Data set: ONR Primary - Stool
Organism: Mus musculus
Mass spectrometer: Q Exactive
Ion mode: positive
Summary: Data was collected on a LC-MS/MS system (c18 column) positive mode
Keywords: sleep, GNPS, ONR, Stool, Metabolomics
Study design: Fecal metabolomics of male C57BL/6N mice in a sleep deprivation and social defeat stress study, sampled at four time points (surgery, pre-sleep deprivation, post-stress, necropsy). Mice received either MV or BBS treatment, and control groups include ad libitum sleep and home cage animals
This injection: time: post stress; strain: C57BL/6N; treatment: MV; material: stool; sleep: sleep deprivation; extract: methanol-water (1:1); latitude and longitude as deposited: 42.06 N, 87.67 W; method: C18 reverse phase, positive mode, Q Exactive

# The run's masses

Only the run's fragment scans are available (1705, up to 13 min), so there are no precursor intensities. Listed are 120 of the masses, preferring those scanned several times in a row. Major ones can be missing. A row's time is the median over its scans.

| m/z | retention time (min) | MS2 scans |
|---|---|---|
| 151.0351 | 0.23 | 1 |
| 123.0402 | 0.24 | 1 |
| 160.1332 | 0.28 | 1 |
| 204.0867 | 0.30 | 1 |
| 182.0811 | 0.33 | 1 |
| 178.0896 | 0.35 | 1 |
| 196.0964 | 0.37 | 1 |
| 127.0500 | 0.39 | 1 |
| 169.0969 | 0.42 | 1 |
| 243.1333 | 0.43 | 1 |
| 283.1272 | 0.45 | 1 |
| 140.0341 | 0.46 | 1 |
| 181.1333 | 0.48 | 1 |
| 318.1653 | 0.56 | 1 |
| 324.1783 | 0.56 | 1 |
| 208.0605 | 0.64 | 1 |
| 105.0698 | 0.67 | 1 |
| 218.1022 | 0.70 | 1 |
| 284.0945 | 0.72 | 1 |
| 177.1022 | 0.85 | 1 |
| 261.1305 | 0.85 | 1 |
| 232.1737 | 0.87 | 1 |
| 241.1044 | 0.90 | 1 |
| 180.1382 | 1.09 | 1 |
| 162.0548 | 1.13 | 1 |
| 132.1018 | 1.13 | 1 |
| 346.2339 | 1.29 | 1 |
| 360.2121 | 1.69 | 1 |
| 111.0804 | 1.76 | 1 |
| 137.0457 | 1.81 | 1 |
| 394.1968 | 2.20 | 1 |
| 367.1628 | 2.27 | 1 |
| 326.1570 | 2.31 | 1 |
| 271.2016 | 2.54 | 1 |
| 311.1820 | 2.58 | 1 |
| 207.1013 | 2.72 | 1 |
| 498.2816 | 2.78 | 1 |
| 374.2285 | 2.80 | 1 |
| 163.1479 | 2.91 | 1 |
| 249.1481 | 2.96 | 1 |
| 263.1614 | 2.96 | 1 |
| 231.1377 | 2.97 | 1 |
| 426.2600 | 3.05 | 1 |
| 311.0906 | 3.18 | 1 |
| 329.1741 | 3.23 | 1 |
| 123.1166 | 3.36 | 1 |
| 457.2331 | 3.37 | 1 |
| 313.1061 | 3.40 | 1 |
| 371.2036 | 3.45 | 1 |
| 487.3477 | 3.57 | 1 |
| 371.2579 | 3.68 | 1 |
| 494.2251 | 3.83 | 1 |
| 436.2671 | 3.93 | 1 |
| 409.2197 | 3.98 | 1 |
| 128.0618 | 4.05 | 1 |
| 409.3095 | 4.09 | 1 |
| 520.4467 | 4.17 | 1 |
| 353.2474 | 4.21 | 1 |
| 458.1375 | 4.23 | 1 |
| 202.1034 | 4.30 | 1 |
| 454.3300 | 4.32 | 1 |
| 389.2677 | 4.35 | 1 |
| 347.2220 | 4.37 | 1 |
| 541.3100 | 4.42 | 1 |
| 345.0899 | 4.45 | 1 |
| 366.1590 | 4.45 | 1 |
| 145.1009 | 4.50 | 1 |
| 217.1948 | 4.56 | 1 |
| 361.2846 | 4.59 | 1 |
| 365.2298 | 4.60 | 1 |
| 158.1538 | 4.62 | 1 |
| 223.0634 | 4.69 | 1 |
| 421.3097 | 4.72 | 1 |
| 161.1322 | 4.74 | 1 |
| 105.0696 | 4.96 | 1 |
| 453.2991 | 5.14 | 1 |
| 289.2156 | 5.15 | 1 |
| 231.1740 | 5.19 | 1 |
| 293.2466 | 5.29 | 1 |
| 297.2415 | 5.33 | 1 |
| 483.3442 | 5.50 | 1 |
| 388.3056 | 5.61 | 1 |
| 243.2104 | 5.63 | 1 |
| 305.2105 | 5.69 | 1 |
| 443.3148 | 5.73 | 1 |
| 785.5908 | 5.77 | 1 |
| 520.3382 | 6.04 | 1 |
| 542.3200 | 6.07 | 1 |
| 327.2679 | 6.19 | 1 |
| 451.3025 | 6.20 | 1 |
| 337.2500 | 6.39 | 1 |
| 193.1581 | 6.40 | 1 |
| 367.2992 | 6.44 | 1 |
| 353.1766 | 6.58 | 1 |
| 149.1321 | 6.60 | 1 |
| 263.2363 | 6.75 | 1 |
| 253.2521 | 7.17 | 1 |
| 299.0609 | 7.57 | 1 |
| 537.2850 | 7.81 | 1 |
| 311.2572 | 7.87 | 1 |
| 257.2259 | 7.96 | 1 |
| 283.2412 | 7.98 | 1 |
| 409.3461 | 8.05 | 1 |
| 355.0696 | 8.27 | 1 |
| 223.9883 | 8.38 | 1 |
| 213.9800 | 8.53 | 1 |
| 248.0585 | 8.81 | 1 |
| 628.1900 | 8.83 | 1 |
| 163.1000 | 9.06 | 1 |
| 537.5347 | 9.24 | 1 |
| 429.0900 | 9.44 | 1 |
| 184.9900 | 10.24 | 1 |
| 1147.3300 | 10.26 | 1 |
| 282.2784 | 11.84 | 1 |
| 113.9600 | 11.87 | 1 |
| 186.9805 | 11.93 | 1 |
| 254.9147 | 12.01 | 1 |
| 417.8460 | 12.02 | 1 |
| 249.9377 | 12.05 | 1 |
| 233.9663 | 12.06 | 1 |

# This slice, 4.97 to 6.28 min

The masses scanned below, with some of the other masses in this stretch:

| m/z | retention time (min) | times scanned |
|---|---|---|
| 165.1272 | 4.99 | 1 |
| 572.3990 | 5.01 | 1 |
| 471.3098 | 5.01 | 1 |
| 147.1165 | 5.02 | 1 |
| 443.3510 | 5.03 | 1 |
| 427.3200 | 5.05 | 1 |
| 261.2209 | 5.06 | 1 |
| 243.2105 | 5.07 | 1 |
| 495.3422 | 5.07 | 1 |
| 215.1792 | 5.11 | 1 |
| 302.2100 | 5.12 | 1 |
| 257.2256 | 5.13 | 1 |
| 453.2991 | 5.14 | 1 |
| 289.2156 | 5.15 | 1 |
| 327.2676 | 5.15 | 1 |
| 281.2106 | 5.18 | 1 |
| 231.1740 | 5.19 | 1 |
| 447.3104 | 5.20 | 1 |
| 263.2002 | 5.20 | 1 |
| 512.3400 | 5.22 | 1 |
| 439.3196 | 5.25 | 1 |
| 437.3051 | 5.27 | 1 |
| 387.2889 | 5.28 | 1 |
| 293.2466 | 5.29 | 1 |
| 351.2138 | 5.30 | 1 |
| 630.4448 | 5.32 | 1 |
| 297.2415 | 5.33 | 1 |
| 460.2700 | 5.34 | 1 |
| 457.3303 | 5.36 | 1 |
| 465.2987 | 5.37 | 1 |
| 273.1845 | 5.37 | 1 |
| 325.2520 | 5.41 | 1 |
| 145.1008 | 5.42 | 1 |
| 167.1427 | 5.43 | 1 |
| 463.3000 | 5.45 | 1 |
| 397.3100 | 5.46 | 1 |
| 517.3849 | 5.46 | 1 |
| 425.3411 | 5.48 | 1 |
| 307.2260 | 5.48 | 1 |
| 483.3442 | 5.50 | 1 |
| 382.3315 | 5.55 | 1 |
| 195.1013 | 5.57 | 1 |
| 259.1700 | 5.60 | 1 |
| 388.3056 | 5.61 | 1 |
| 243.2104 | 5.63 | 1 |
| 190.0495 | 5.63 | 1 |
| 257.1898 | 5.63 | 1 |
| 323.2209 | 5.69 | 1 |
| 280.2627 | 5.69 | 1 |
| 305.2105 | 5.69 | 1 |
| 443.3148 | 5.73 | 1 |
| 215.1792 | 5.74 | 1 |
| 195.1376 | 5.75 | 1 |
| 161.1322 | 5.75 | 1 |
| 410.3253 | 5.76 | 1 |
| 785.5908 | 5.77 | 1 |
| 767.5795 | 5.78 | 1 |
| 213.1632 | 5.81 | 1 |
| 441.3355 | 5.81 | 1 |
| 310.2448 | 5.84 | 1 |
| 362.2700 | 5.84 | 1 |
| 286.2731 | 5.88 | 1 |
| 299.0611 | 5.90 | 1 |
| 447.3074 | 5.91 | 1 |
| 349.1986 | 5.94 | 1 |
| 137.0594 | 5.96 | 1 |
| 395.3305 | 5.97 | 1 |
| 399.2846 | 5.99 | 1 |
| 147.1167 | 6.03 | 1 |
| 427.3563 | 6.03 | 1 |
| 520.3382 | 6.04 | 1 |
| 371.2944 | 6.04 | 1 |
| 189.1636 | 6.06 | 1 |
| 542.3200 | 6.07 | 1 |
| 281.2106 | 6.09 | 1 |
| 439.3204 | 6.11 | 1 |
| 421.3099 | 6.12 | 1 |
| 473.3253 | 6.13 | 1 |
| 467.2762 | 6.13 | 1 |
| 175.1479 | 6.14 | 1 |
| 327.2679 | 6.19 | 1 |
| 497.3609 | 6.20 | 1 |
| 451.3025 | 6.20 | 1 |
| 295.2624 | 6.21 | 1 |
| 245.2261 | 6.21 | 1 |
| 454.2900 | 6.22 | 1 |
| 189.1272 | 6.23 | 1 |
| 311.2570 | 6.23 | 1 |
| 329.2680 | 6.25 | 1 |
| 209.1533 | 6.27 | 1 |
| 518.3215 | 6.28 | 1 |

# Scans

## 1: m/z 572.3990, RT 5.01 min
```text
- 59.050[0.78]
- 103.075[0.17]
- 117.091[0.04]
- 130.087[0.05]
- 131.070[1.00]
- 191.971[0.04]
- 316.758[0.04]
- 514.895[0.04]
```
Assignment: C27H58NO11+; most likely C27H54O11 as [M+NH4]+. No structure assigned. (p = 0.99).
Ranked candidates for C27H54O11 [M+NH4]+:
CC(O)COC(C)COC(C)COC(C)COC(C)COC(C)COC(C)COC(C)COC(C)C(=O)O (in silico), p=0.10
CC(O)COC(C)COC(C)COC(C)C(=O)OC(C)COC(C)COC(C)COC(C)COC(C)CO, p=0.08
CC(O)COC(C)COC(C)COC(C)COC(C)COC(C)COC(C)COC(C)COCCC(=O)O, p=0.07
not listed, p=0.75
Assigned peaks:
59.050 C3H7O+
103.075 C5H11O2+
131.070 C6H11O3+

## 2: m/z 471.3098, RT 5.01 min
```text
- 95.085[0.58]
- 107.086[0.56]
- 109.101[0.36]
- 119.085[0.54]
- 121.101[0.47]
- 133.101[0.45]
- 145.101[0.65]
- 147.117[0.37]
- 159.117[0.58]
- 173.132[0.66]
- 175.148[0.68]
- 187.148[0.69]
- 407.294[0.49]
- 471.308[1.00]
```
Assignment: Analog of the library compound (CC1(C(=O)O)CCC2(C)CCC3(C)C(=C2C1)CC(=O)C1C2(C)CCC(=O)C(C)(C)C2CCC13C); mass difference +1.9793, +O -CH2. Ion C29H43O5+, neutral C29H42O5. Treat the relationship as a lead only.
Assigned peaks:
95.085 C7H11+
107.086 C8H11+
109.101 C8H13+
119.085 C9H11+
121.101 C9H13+
133.101 C10H13+
145.101 C11H13+
147.117 C11H15+
159.117 C12H15+
173.132 C13H17+
175.148 C13H19+
187.148 C14H19+
471.308 C29H43O5+ precursor

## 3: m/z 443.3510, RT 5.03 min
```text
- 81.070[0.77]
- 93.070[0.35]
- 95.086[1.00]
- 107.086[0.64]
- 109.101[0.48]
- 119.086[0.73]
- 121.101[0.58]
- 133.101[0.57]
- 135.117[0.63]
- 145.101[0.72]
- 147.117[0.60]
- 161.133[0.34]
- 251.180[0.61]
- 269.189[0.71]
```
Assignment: Composition C29H47O3+; not identified further. (p = 0.94).
Assigned peaks:
81.070 C6H9+
93.070 C7H9+
95.086 C7H11+
107.086 C8H11+
109.101 C8H13+
119.086 C9H11+
121.101 C9H13+
133.101 C10H13+
135.117 C10H15+
145.101 C11H13+
147.117 C11H15+
161.133 C12H17+
269.189 C19H25O+ (C10H22O2 lost)

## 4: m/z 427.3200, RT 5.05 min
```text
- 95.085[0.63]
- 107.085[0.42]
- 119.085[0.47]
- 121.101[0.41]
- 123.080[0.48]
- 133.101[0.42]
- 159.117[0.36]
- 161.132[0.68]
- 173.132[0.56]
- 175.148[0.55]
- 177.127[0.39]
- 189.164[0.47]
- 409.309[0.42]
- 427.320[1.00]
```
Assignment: Level 3: related to the [M+H-H2O]+ ion of enoxolone, CC1(C(=O)O)CCC2(C)CCC3(C)C(=CC(=O)C4C5(C)CCC(O)C(C)(C)C5CCC43C)C2C1, with -C2H2 (-26.0157 Da). That gives C28H43O3+. The formula is firmer than the structure.
Assigned peaks:
95.085 C7H11+
107.085 C8H11+
119.085 C9H11+
121.101 C9H13+
123.080 C8H11O+
133.101 C10H13+
159.117 C12H15+
161.132 C12H17+
173.132 C13H17+
175.148 C13H19+
189.164 C14H21+
409.309 C28H41O2+ (H2O lost)
427.320 C28H43O3+ precursor

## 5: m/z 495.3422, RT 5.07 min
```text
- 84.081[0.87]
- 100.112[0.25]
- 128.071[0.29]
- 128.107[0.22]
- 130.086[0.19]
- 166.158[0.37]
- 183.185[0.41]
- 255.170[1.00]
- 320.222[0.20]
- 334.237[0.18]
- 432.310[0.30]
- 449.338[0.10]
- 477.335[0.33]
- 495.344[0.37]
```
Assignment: Composition C27H47N2O6+; not identified further. (p = 0.93).
Assigned peaks:
84.081 C5H10N+
100.112 C6H14N+
128.071 C6H10NO2+
128.107 C7H14NO+
130.086 C6H12NO2+
166.158 C11H20N+
183.185 C11H23N2+
255.170 C13H23N2O3+
320.222 C19H30NO3+ (C8H17NO3 lost)
334.237 C20H32NO3+ (C7H15NO3 lost)
432.310 C26H42NO4+ (CH5NO2 lost)
449.338 C26H45N2O4+ (CH2O2 lost)
495.344 C27H47N2O6+ precursor

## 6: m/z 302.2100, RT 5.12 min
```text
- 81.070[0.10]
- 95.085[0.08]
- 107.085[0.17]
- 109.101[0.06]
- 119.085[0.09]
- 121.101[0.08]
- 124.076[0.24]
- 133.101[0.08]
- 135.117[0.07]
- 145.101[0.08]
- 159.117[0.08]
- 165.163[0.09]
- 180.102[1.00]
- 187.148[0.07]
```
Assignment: Best ion formula, uncertain: C19H28NO2+. (p = 0.59).
Assigned peaks:
81.070 C6H9+
95.085 C7H11+
107.085 C8H11+ (C11H17NO2 lost)
109.101 C8H13+ (C11H15NO2 lost)
119.085 C9H11+ (C10H17NO2 lost)
121.101 C9H13+ (C10H15NO2 lost)
124.076 C7H10NO+ (C12H18O lost)
133.101 C10H13+ (C9H15NO2 lost)
135.117 C10H15+ (C9H13NO2 lost)
145.101 C11H13+ (C8H15NO2 lost)
159.117 C12H15+ (C7H13NO2 lost)
165.163 C12H21+ (C7H7NO2 lost)
180.102 C10H14NO2+ (C9H14 lost)
187.148 C14H19+ (C5H9NO2 lost)

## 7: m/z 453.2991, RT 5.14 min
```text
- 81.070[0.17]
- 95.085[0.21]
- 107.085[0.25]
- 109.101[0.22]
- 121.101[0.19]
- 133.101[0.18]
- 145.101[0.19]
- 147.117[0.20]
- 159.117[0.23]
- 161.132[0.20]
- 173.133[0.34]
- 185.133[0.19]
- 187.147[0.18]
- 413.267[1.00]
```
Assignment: Composition C29H41O4+; not identified further. This ion alone may not settle the call. (p = 0.95).
Assigned peaks:
81.070 C6H9+
95.085 C7H11+
107.085 C8H11+
109.101 C8H13+
121.101 C9H13+
133.101 C10H13+
145.101 C11H13+
147.117 C11H15+
159.117 C12H15+
161.132 C12H17+
173.133 C13H17+
185.133 C14H17+
187.147 C14H19+
413.267 C26H37O4+ (C3H4 lost)

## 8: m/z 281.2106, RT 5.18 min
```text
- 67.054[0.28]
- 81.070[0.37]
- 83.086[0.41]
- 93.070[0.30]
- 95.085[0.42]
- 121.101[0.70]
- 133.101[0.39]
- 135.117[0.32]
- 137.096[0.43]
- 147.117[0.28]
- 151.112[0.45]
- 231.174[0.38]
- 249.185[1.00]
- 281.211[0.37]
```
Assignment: Composition C17H29O3+; not identified further. (p = 1.00).
Assigned peaks:
67.054 C5H7+
81.070 C6H9+
83.086 C6H11+ (C11H18O3 lost)
93.070 C7H9+ (C10H20O3 lost)
95.085 C7H11+ (C10H18O3 lost)
121.101 C9H13+ (C8H16O3 lost)
133.101 C10H13+ (C7H16O3 lost)
135.117 C10H15+ (C7H14O3 lost)
137.096 C9H13O+ (C8H16O2 lost)
147.117 C11H15+ (C6H14O3 lost)
151.112 C10H15O+ (C7H14O2 lost)
231.174 C16H23O+
249.185 C16H25O2+ (CH4O lost)
281.211 C17H29O3+ precursor

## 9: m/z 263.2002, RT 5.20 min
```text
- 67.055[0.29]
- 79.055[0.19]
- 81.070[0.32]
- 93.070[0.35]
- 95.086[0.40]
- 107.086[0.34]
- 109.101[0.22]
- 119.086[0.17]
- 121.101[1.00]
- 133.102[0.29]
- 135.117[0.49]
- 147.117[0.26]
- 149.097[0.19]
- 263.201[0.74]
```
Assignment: Composition C17H27O2+; not identified further. (p = 1.00).
Assigned peaks:
67.055 C5H7+ (C12H20O2 lost)
79.055 C6H7+ (C11H20O2 lost)
81.070 C6H9+ (C11H18O2 lost)
93.070 C7H9+ (C10H18O2 lost)
95.086 C7H11+ (C10H16O2 lost)
107.086 C8H11+ (C9H16O2 lost)
109.101 C8H13+ (C9H14O2 lost)
119.086 C9H11+ (C8H16O2 lost)
121.101 C9H13+ (C8H14O2 lost)
133.102 C10H13+ (C7H14O2 lost)
135.117 C10H15+ (C7H12O2 lost)
147.117 C11H15+ (C6H12O2 lost)
149.097 C10H13O+ (C7H14O lost)
263.201 C17H27O2+ precursor

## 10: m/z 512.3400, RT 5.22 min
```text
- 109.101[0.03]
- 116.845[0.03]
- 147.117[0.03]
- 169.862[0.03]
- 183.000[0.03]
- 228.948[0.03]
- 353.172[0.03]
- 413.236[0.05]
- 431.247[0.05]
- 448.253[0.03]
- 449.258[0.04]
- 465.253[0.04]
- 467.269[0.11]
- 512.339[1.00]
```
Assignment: Small ions: 147.117 C11H15+, 109.101 C8H13+. Formula: undetermined. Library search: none.

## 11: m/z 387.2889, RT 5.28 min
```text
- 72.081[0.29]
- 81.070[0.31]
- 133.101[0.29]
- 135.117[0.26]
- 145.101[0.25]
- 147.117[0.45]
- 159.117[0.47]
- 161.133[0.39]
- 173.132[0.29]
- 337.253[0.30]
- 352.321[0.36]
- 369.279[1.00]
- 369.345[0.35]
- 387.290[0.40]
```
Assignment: Composition C25H39O3+; not identified further. (p = 1.00).
Assigned peaks:
81.070 C6H9+
133.101 C10H13+
135.117 C10H15+
145.101 C11H13+
147.117 C11H15+
159.117 C12H15+
161.133 C12H17+
173.132 C13H17+
337.253 C24H33O+
369.279 C25H37O2+ (H2O lost)
387.290 C25H39O3+ precursor

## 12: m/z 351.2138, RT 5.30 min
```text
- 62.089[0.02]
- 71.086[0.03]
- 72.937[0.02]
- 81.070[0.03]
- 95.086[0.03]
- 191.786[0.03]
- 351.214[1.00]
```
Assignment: Composition C18H32NaO5+; not identified further. This ion alone may not settle the call. (p = 0.93).
Assigned peaks:
71.086 C5H11+
81.070 C6H9+
95.086 C7H11+
351.214 C18H32NaO5+ precursor

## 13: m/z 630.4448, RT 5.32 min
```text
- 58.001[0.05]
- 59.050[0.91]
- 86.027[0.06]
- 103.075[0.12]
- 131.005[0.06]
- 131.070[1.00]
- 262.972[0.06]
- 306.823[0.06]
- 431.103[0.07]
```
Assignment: C30H64NO12+; most likely C30H60O12 as [M+NH4]+. No structure assigned. (p = 0.93).
Ranked candidates for C30H60O12 [M+NH4]+:
CC(O)COC(C)COC(C)COC(C)COC(C)COC(C)COC(C)COC(C)COC(C)COC(C)C(=O)O (in silico), p=0.11
CC(O)COC(C)COC(C)COC(C)COC(C)COC(C)COC(C)COC(C)COC(C)COCCC(=O)O, p=0.04
not listed, p=0.85
Assigned peaks:
59.050 C3H7O+
103.075 C5H11O2+
131.070 C6H11O3+

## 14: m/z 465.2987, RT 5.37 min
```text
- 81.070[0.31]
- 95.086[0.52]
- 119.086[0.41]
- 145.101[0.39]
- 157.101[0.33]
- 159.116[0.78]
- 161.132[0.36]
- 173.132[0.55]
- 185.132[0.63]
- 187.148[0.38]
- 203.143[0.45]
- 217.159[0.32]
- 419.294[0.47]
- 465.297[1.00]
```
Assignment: Composition C30H41O4+; not identified further. (p = 0.98).
Assigned peaks:
81.070 C6H9+
95.086 C7H11+
119.086 C9H11+
145.101 C11H13+
157.101 C12H13+
159.116 C12H15+
161.132 C12H17+
173.132 C13H17+
185.132 C14H17+
187.148 C14H19+
203.143 C14H19O+
217.159 C15H21O+
419.294 C29H39O2+ (CH2O2 lost)
465.297 C30H41O4+ precursor

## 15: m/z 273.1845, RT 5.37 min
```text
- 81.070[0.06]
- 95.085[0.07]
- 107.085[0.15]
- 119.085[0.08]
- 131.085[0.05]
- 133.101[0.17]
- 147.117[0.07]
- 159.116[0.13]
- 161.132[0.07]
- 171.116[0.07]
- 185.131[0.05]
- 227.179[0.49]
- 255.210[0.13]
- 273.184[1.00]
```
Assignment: Composition C18H25O2+; not identified further. (p = 1.00).
Assigned peaks:
81.070 C6H9+ (C12H16O2 lost)
95.085 C7H11+ (C11H14O2 lost)
107.085 C8H11+ (C10H14O2 lost)
119.085 C9H11+ (C9H14O2 lost)
131.085 C10H11+ (C8H14O2 lost)
133.101 C10H13+ (C8H12O2 lost)
147.117 C11H15+ (C7H10O2 lost)
159.116 C12H15+ (C6H10O2 lost)
161.132 C12H17+ (C6H8O2 lost)
171.116 C13H15+ (C5H10O2 lost)
185.131 C14H17+ (C4H8O2 lost)
227.179 C17H23+ (CH2O2 lost)
273.184 C18H25O2+ precursor

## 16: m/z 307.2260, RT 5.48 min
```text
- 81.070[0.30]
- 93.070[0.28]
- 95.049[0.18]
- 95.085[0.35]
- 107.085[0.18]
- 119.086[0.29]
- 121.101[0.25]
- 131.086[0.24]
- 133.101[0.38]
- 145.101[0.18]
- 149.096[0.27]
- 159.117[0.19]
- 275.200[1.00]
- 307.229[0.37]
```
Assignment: Composition C19H31O3+; not identified further. (p = 1.00).
Ranked candidates for C19H30O3 [M+H]+:
CCC=CCC1C(=O)C=CC1CCCCCCCC(=O)OC, p=0.10
not listed, p=0.90
Assigned peaks:
81.070 C6H9+
93.070 C7H9+
95.049 C6H7O+
95.085 C7H11+
107.085 C8H11+
119.086 C9H11+ (C10H20O3 lost)
121.101 C9H13+ (C10H18O3 lost)
131.086 C10H11+ (C9H20O3 lost)
133.101 C10H13+ (C9H18O3 lost)
145.101 C11H13+ (C8H18O3 lost)
149.096 C10H13O+ (C9H18O2 lost)
159.117 C12H15+ (C7H16O3 lost)
275.200 C18H27O2+ (CH4O lost)
307.229 C19H31O3+ precursor

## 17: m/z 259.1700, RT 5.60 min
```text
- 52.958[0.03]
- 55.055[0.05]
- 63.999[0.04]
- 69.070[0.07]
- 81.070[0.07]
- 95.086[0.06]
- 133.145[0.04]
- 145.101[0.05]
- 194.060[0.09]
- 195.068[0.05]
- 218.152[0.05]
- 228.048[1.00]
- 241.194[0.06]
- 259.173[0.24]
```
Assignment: Small ions: 95.086 C7H11+, 81.070 C6H9+, 69.070 C5H9+. Formula: undetermined. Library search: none.

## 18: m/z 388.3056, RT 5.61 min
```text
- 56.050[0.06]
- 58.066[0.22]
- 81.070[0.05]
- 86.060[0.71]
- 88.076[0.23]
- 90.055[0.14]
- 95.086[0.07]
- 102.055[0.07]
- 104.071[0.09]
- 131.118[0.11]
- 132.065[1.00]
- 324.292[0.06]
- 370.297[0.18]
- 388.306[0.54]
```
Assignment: C21H42NO5+; most likely C21H41NO5 as [M+H]+. No structure assigned. (p = 0.83).
Assigned peaks:
56.050 C3H6N+
58.066 C3H8N+
81.070 C6H9+
86.060 C4H8NO+
88.076 C4H10NO+
90.055 C3H8NO2+
95.086 C7H11+
102.055 C4H8NO2+
104.071 C4H10NO2+
132.065 C5H10NO3+
388.306 C21H42NO5+ precursor

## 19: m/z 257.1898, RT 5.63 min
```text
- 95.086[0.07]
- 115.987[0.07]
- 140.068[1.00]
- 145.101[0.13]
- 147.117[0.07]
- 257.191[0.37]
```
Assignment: Composition C18H25O+; not identified further. A better scan would help confirm this. Some main peaks are unassigned, so the spectrum may be mixed.

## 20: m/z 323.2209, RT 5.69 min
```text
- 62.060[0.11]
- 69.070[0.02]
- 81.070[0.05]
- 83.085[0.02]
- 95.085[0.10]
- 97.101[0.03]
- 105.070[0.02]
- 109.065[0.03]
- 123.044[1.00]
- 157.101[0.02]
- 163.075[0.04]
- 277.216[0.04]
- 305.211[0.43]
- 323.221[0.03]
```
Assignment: C19H31O4+; most likely C19H30O4 as [M+H]+. No structure assigned. (p = 0.96).
Ranked candidates for C19H30O4 [M+H]+:
O=C(O)CCCCCCCCCCCCc1cc(O)cc(O)c1 (in silico), p=0.17
not listed, p=0.83
Assigned peaks:
81.070 C6H9+
95.085 C7H11+
123.044 C7H7O2+
277.216 C18H29O2+ (CH2O2 lost)
305.211 C19H29O3+ (H2O lost)
323.221 C19H31O4+ precursor

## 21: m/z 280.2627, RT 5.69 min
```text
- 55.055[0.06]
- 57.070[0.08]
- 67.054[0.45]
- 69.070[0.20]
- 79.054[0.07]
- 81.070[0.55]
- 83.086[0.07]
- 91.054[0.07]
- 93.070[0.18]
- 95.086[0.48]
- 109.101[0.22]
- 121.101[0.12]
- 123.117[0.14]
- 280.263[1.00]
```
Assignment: Composition C18H34NO+; not identified further. (p = 0.99).
Assigned peaks:
55.055 C4H7+
57.070 C4H9+
67.054 C5H7+
69.070 C5H9+
79.054 C6H7+
81.070 C6H9+ (C12H25NO lost)
83.086 C6H11+ (C12H23NO lost)
91.054 C7H7+
93.070 C7H9+ (C11H25NO lost)
95.086 C7H11+ (C11H23NO lost)
109.101 C8H13+ (C10H21NO lost)
121.101 C9H13+ (C9H21NO lost)
123.117 C9H15+ (C9H19NO lost)
280.263 C18H34NO+ precursor

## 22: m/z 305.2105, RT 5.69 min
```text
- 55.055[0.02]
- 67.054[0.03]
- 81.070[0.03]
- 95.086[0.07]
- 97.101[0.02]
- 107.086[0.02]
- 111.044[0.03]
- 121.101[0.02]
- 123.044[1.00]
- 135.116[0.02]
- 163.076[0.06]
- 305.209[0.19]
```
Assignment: Elutes with scan 20, and together they fit one molecule, C19H30O4, as [M+H]+ there and [M+H-H2O]+ here. That would make the ion C19H29O3+.
Assigned peaks:
95.086 C7H11+
123.044 C7H7O2+ (C12H22O lost)
163.076 C10H11O2+ (C9H18O lost)
305.209 C19H29O3+ precursor

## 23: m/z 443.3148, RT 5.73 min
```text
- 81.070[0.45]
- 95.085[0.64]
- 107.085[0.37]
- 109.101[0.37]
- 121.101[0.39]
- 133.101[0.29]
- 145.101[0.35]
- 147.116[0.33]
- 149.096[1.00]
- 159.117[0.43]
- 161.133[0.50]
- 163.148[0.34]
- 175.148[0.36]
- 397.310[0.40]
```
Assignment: Composition C28H43O4+; not identified further. (p = 1.00).
Assigned peaks:
81.070 C6H9+
95.085 C7H11+
107.085 C8H11+
109.101 C8H13+
121.101 C9H13+
133.101 C10H13+
145.101 C11H13+
147.116 C11H15+
149.096 C10H13O+
159.117 C12H15+
161.133 C12H17+
163.148 C12H19+
175.148 C13H19+
397.310 C27H41O2+ (CH2O2 lost)

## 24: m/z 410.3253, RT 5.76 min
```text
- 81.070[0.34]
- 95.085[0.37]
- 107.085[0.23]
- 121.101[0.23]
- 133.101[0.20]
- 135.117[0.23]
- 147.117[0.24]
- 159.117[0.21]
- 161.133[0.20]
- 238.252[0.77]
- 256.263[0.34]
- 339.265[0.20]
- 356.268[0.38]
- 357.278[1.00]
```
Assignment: Composition C24H44NO4+; not identified further. (p = 1.00).
Assigned peaks:
81.070 C6H9+
95.085 C7H11+
107.085 C8H11+
121.101 C9H13+
133.101 C10H13+
135.117 C10H15+
147.117 C11H15+
159.117 C12H15+
161.133 C12H17+
238.252 C16H32N+ (C8H12O4 lost)
256.263 C16H34NO+ (C8H10O3 lost)
357.278 C24H37O2+ (2 H2O + NH3 lost)

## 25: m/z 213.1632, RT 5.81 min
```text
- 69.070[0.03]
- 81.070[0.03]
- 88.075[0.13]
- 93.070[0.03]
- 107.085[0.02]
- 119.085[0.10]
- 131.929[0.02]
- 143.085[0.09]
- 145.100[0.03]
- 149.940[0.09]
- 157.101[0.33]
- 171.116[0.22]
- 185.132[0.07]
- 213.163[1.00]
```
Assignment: Composition C16H21+; not identified further. (p = 0.99).
Assigned peaks:
69.070 C5H9+ (C11H12 lost)
81.070 C6H9+ (C10H12 lost)
93.070 C7H9+ (C9H12 lost)
107.085 C8H11+ (C8H10 lost)
119.085 C9H11+ (C7H10 lost)
143.085 C11H11+ (C5H10 lost)
145.100 C11H13+ (C5H8 lost)
157.101 C12H13+ (C4H8 lost)
171.116 C13H15+ (C3H6 lost)
185.132 C14H17+ (C2H4 lost)
213.163 C16H21+ precursor

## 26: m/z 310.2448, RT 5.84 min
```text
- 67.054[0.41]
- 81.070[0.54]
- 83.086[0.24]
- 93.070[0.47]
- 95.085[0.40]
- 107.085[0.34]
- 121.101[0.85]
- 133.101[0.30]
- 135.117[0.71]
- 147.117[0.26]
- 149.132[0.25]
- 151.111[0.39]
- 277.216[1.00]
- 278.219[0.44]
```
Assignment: Best ion formula, uncertain: C19H33O3+. The selected precursor is its M+1 isotope peak. (p = 0.64)

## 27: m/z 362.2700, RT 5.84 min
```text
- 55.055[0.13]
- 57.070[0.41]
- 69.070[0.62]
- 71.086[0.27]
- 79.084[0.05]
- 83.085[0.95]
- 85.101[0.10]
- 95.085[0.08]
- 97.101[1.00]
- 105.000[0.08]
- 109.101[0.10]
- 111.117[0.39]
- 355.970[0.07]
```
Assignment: Composition C19H40NO3S+; not identified further. (p = 0.99). Likely class: Carboxylic acids and derivatives.
Assigned peaks:
55.055 C4H7+
57.070 C4H9+
69.070 C5H9+
71.086 C5H11+
83.085 C6H11+
85.101 C6H13+
95.085 C7H11+
97.101 C7H13+
105.000 C3H5O2S+
109.101 C8H13+
111.117 C8H15+

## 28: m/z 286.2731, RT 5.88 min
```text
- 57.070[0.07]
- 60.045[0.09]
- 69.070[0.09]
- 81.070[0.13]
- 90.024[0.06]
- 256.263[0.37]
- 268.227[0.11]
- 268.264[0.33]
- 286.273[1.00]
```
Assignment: Composition C17H36NO2+; not identified further. (p = 1.00).
Ranked candidates for C17H35NO2 [M+H]+:
3-dehydro-15-methylhexadecasphinganine, CC(C)CCCCCCCCCCCC(=O)C(N)CO, p=0.14
2-amino-1-hydroxyheptadecan-3-one, CCCCCCCCCCCCCCC(=O)C(N)CO, p=0.04
not listed, p=0.82
Assigned peaks:
57.070 C4H9+
60.045 C2H6NO+
69.070 C5H9+
81.070 C6H9+
256.263 C16H34NO+ (CH2O lost)
268.264 C17H34NO+ (H2O lost)
286.273 C17H36NO2+ precursor

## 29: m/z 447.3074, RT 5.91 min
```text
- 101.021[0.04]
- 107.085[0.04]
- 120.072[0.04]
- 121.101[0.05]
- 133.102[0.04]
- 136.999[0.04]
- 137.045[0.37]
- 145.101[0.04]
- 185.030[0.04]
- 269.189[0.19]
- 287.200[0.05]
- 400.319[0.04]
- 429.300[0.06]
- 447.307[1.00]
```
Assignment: Small ions: 145.101 C11H13+, 137.045 C5H5N4O+, 121.101 C9H13+. Formula: undetermined. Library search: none.

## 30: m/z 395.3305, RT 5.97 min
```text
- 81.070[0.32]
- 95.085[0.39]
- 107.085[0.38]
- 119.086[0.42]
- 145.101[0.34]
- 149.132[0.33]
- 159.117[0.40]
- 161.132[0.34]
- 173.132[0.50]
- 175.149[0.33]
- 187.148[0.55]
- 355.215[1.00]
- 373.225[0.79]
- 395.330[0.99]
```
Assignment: Composition C28H43O+; not identified further. (p = 0.97).
Assigned peaks:
81.070 C6H9+
95.085 C7H11+
107.085 C8H11+
119.086 C9H11+
145.101 C11H13+
149.132 C11H17+
159.117 C12H15+
161.132 C12H17+
173.132 C13H17+
175.149 C13H19+
187.148 C14H19+
395.330 C28H43O+ precursor

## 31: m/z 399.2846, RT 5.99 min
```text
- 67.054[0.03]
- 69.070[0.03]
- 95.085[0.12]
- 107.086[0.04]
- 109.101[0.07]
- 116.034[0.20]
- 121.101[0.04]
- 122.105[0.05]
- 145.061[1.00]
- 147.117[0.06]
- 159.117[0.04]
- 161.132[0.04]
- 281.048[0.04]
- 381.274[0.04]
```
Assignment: Composition C21H39N2O5+; not identified further. (p = 0.92). Likely class: Carboxylic acids and derivatives.
Assigned peaks:
95.085 C7H11+
107.086 C8H11+
109.101 C8H13+
116.034 C4H6NO3+
145.061 C5H9N2O3+
147.117 C11H15+
159.117 C12H15+
381.274 C21H37N2O4+ (H2O lost)

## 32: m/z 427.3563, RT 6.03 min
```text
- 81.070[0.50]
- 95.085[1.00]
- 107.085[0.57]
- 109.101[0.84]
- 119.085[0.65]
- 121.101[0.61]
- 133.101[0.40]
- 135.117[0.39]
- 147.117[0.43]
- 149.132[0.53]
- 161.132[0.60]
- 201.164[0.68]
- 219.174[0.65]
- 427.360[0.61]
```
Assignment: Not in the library, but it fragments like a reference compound (CC(=CCCC(C)C1CCC2(C)C3=CCC4C(C)(C)C(=O)CCC4(C)C3CCC12C)C(=O)O) offset by -27.9949 = -CO. Likely C29H46O2, observed as [M+H]+. The formula is firmer than the structure.
Assigned peaks:
81.070 C6H9+
95.085 C7H11+
107.085 C8H11+
109.101 C8H13+
119.085 C9H11+
121.101 C9H13+
133.101 C10H13+
135.117 C10H15+
147.117 C11H15+
149.132 C11H17+
161.132 C12H17+
201.164 C15H21+
219.174 C15H23O+
427.360 C29H47O2+ precursor

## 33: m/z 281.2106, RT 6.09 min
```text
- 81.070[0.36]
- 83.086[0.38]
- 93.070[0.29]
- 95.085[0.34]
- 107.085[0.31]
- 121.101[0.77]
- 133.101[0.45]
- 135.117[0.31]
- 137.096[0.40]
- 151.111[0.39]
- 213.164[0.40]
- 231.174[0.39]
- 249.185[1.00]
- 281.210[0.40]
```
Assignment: Composition C17H29O3+; not identified further. (p = 1.00).
Assigned peaks:
81.070 C6H9+
83.086 C6H11+ (C11H18O3 lost)
93.070 C7H9+ (C10H20O3 lost)
95.085 C7H11+ (C10H18O3 lost)
107.085 C8H11+ (C9H18O3 lost)
121.101 C9H13+ (C8H16O3 lost)
133.101 C10H13+ (C7H16O3 lost)
135.117 C10H15+ (C7H14O3 lost)
137.096 C9H13O+ (C8H16O2 lost)
151.111 C10H15O+ (C7H14O2 lost)
213.164 C16H21+
231.174 C16H23O+
249.185 C16H25O2+ (CH4O lost)
281.210 C17H29O3+ precursor

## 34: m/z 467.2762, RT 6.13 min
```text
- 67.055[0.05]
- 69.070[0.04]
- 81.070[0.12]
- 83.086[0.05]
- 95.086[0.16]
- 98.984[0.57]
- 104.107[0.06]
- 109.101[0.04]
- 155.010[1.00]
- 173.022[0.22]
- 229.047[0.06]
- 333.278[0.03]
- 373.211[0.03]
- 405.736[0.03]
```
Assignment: C22H44O8P+; most likely C22H43O8P as [M+H]+. No structure assigned. (p = 0.93).
Assigned peaks:
67.055 C5H7+
81.070 C6H9+
83.086 C6H11+
95.086 C7H11+
98.984 H4O4P+
155.010 C3H8O5P+
173.022 C3H10O6P+
229.047 C6H14O7P+

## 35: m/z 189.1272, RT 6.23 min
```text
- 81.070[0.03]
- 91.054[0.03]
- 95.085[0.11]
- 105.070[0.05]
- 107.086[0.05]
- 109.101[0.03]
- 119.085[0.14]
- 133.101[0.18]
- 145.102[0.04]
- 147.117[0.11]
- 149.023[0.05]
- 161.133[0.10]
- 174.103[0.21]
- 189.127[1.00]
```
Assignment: Composition C13H17O+; not identified further. (p = 0.99).
Assigned peaks:
81.070 C6H9+ (C7H8O lost)
91.054 C7H7+ (C6H10O lost)
95.085 C7H11+ (C6H6O lost)
105.070 C8H9+ (C5H8O lost)
107.086 C8H11+ (C5H6O lost)
109.101 C8H13+ (C5H4O lost)
119.085 C9H11+ (C4H6O lost)
133.101 C10H13+ (C3H4O lost)
145.102 C11H13+ (C2H4O lost)
147.117 C11H15+ (C2H2O lost)
161.133 C12H17+ (CO lost)
174.103 C12H14O+•
189.127 C13H17O+ precursor

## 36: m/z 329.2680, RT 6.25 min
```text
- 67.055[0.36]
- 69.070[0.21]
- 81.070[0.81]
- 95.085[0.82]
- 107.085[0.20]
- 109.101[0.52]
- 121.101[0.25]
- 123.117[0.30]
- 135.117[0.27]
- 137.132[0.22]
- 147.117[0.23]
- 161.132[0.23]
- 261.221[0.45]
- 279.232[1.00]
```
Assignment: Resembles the [M+H]+ spectrum of FA 18:1;O2 (m/z 315.2530); the precursor differs by +CH2. So [M+H]+ of C19H36O4. Treat the relationship as a lead only.
Assigned peaks:
67.055 C5H7+
69.070 C5H9+
81.070 C6H9+
95.085 C7H11+
107.085 C8H11+
109.101 C8H13+
121.101 C9H13+
123.117 C9H15+
135.117 C10H15+
137.132 C10H17+ (C9H20O4 lost)
147.117 C11H15+
161.132 C12H17+
261.221 C18H29O+
279.232 C18H31O2+

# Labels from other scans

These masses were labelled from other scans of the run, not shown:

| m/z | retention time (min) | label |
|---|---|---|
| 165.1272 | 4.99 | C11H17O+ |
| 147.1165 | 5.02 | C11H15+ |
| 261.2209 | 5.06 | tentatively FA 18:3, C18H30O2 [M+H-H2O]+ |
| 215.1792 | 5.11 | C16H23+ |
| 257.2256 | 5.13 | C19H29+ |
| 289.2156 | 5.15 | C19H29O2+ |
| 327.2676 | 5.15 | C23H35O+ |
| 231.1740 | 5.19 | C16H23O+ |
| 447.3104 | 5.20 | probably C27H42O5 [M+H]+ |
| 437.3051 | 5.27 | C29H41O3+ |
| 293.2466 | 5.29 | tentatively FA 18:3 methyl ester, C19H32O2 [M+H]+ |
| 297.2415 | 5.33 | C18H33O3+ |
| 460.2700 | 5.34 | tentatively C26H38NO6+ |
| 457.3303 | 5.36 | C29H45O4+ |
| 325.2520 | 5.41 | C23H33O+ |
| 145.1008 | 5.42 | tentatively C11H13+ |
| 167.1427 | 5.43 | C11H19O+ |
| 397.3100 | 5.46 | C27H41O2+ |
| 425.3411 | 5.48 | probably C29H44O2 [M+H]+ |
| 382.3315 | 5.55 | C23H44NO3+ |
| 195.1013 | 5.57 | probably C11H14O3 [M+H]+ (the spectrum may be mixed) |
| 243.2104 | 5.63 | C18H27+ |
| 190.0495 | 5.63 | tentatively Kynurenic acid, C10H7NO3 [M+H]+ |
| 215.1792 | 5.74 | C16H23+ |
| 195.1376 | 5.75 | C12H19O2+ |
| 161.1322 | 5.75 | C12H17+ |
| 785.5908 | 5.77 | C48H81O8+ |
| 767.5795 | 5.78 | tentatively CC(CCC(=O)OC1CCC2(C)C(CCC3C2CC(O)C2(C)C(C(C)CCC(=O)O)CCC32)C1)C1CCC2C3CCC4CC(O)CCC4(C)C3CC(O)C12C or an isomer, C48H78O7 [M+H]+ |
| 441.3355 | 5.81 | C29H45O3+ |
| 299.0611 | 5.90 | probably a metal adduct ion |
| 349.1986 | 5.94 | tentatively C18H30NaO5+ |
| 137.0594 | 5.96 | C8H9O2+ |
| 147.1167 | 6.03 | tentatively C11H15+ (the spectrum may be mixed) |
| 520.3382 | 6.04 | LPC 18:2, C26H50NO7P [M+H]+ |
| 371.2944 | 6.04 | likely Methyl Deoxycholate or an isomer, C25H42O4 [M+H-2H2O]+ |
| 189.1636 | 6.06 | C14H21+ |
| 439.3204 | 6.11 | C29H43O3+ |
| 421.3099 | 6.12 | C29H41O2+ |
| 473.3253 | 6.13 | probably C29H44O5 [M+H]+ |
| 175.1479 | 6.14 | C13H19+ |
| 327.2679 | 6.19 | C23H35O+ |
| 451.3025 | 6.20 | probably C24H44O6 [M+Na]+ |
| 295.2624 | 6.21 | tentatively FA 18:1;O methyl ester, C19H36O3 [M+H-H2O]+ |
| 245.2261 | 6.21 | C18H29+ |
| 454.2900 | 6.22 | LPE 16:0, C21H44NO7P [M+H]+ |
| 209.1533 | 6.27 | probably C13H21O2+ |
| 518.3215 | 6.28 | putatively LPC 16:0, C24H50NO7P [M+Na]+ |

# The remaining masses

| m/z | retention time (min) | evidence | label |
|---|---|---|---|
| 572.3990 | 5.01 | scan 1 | probably C27H54O11 [M+NH4]+ |
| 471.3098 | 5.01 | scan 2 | C29H43O5+ |
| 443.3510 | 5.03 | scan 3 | C29H47O3+ |
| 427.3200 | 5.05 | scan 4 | C28H43O3+ |
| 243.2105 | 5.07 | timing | probably [M+H-2H2O]+ of the molecule that gives 261.2209 (tentatively FA 18:3) |
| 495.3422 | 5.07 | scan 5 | C27H47N2O6+ |
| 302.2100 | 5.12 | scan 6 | tentatively C19H28NO2+ |
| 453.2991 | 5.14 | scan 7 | probably C29H41O4+ |
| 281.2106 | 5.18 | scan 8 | C17H29O3+ |
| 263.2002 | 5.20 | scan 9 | C17H27O2+ |
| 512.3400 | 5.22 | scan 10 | not assigned |
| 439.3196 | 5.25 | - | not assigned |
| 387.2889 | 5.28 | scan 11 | C25H39O3+ |
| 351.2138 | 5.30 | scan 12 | probably C18H32NaO5+ |
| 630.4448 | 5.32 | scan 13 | probably C30H60O12 [M+NH4]+ |
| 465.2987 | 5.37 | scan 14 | C30H41O4+ |
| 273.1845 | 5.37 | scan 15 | C18H25O2+ |
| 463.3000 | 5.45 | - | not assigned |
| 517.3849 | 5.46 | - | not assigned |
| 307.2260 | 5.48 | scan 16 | C19H31O3+ |
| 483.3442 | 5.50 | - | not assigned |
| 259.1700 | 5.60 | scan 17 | not assigned |
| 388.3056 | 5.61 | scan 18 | probably C21H41NO5 [M+H]+ |
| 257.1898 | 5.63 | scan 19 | probably C18H25O+ (the spectrum may be mixed) |
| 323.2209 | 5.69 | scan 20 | probably C19H30O4 [M+H]+ |
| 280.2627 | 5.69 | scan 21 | C18H34NO+ |
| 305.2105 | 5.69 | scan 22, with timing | probably [M+H-H2O]+ of the molecule that gives 323.2209 (C19H30O4) |
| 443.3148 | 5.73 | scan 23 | C28H43O4+ |
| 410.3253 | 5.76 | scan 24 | C24H44NO4+ |
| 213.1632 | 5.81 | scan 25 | C16H21+ |
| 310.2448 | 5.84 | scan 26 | perhaps an isotope peak of C19H33O3+ |
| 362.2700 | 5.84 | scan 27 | C19H40NO3S+ |
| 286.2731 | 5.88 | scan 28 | C17H36NO2+ |
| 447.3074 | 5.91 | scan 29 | not assigned |
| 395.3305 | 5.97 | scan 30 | C28H43O+ |
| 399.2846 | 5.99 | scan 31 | C21H39N2O5+ |
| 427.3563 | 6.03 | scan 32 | probably C29H46O2 [M+H]+ |
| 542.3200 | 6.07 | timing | probably [M+Na]+ of the molecule that gives 520.3382 (LPC 18:2) |
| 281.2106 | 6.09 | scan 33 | C17H29O3+ |
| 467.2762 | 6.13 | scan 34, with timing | probably C22H43O8P [M+H]+, though it may just be [M+K]+ of the molecule that gives 451.3025 (C24H44O6) |
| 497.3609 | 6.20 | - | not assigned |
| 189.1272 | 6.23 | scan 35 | C13H17O+ |
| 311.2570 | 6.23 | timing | probably [M+H-H2O]+ of the molecule that gives 329.2680 (C19H36O4) |
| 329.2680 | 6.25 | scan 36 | probably C19H36O4 [M+H]+ |

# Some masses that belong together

- At 5.06 min, 2 masses probably come from one molecule, tentatively FA 18:3 (C18H30O2): 261.2209 [M+H-H2O]+ and 243.2105 [M+H-2H2O]+.
- At 5.69 min, 2 masses probably come from one molecule, C19H30O4: 323.2209 [M+H]+ and 305.2105 [M+H-H2O]+.
- At 6.04 min, 2 masses probably come from one molecule, LPC 18:2 (C26H50NO7P): 520.3382 [M+H]+ and 542.3200 [M+Na]+.
- At 6.25 min, 2 masses probably come from one molecule, C19H36O4: 329.2680 [M+H]+ and 311.2570 [M+H-H2O]+.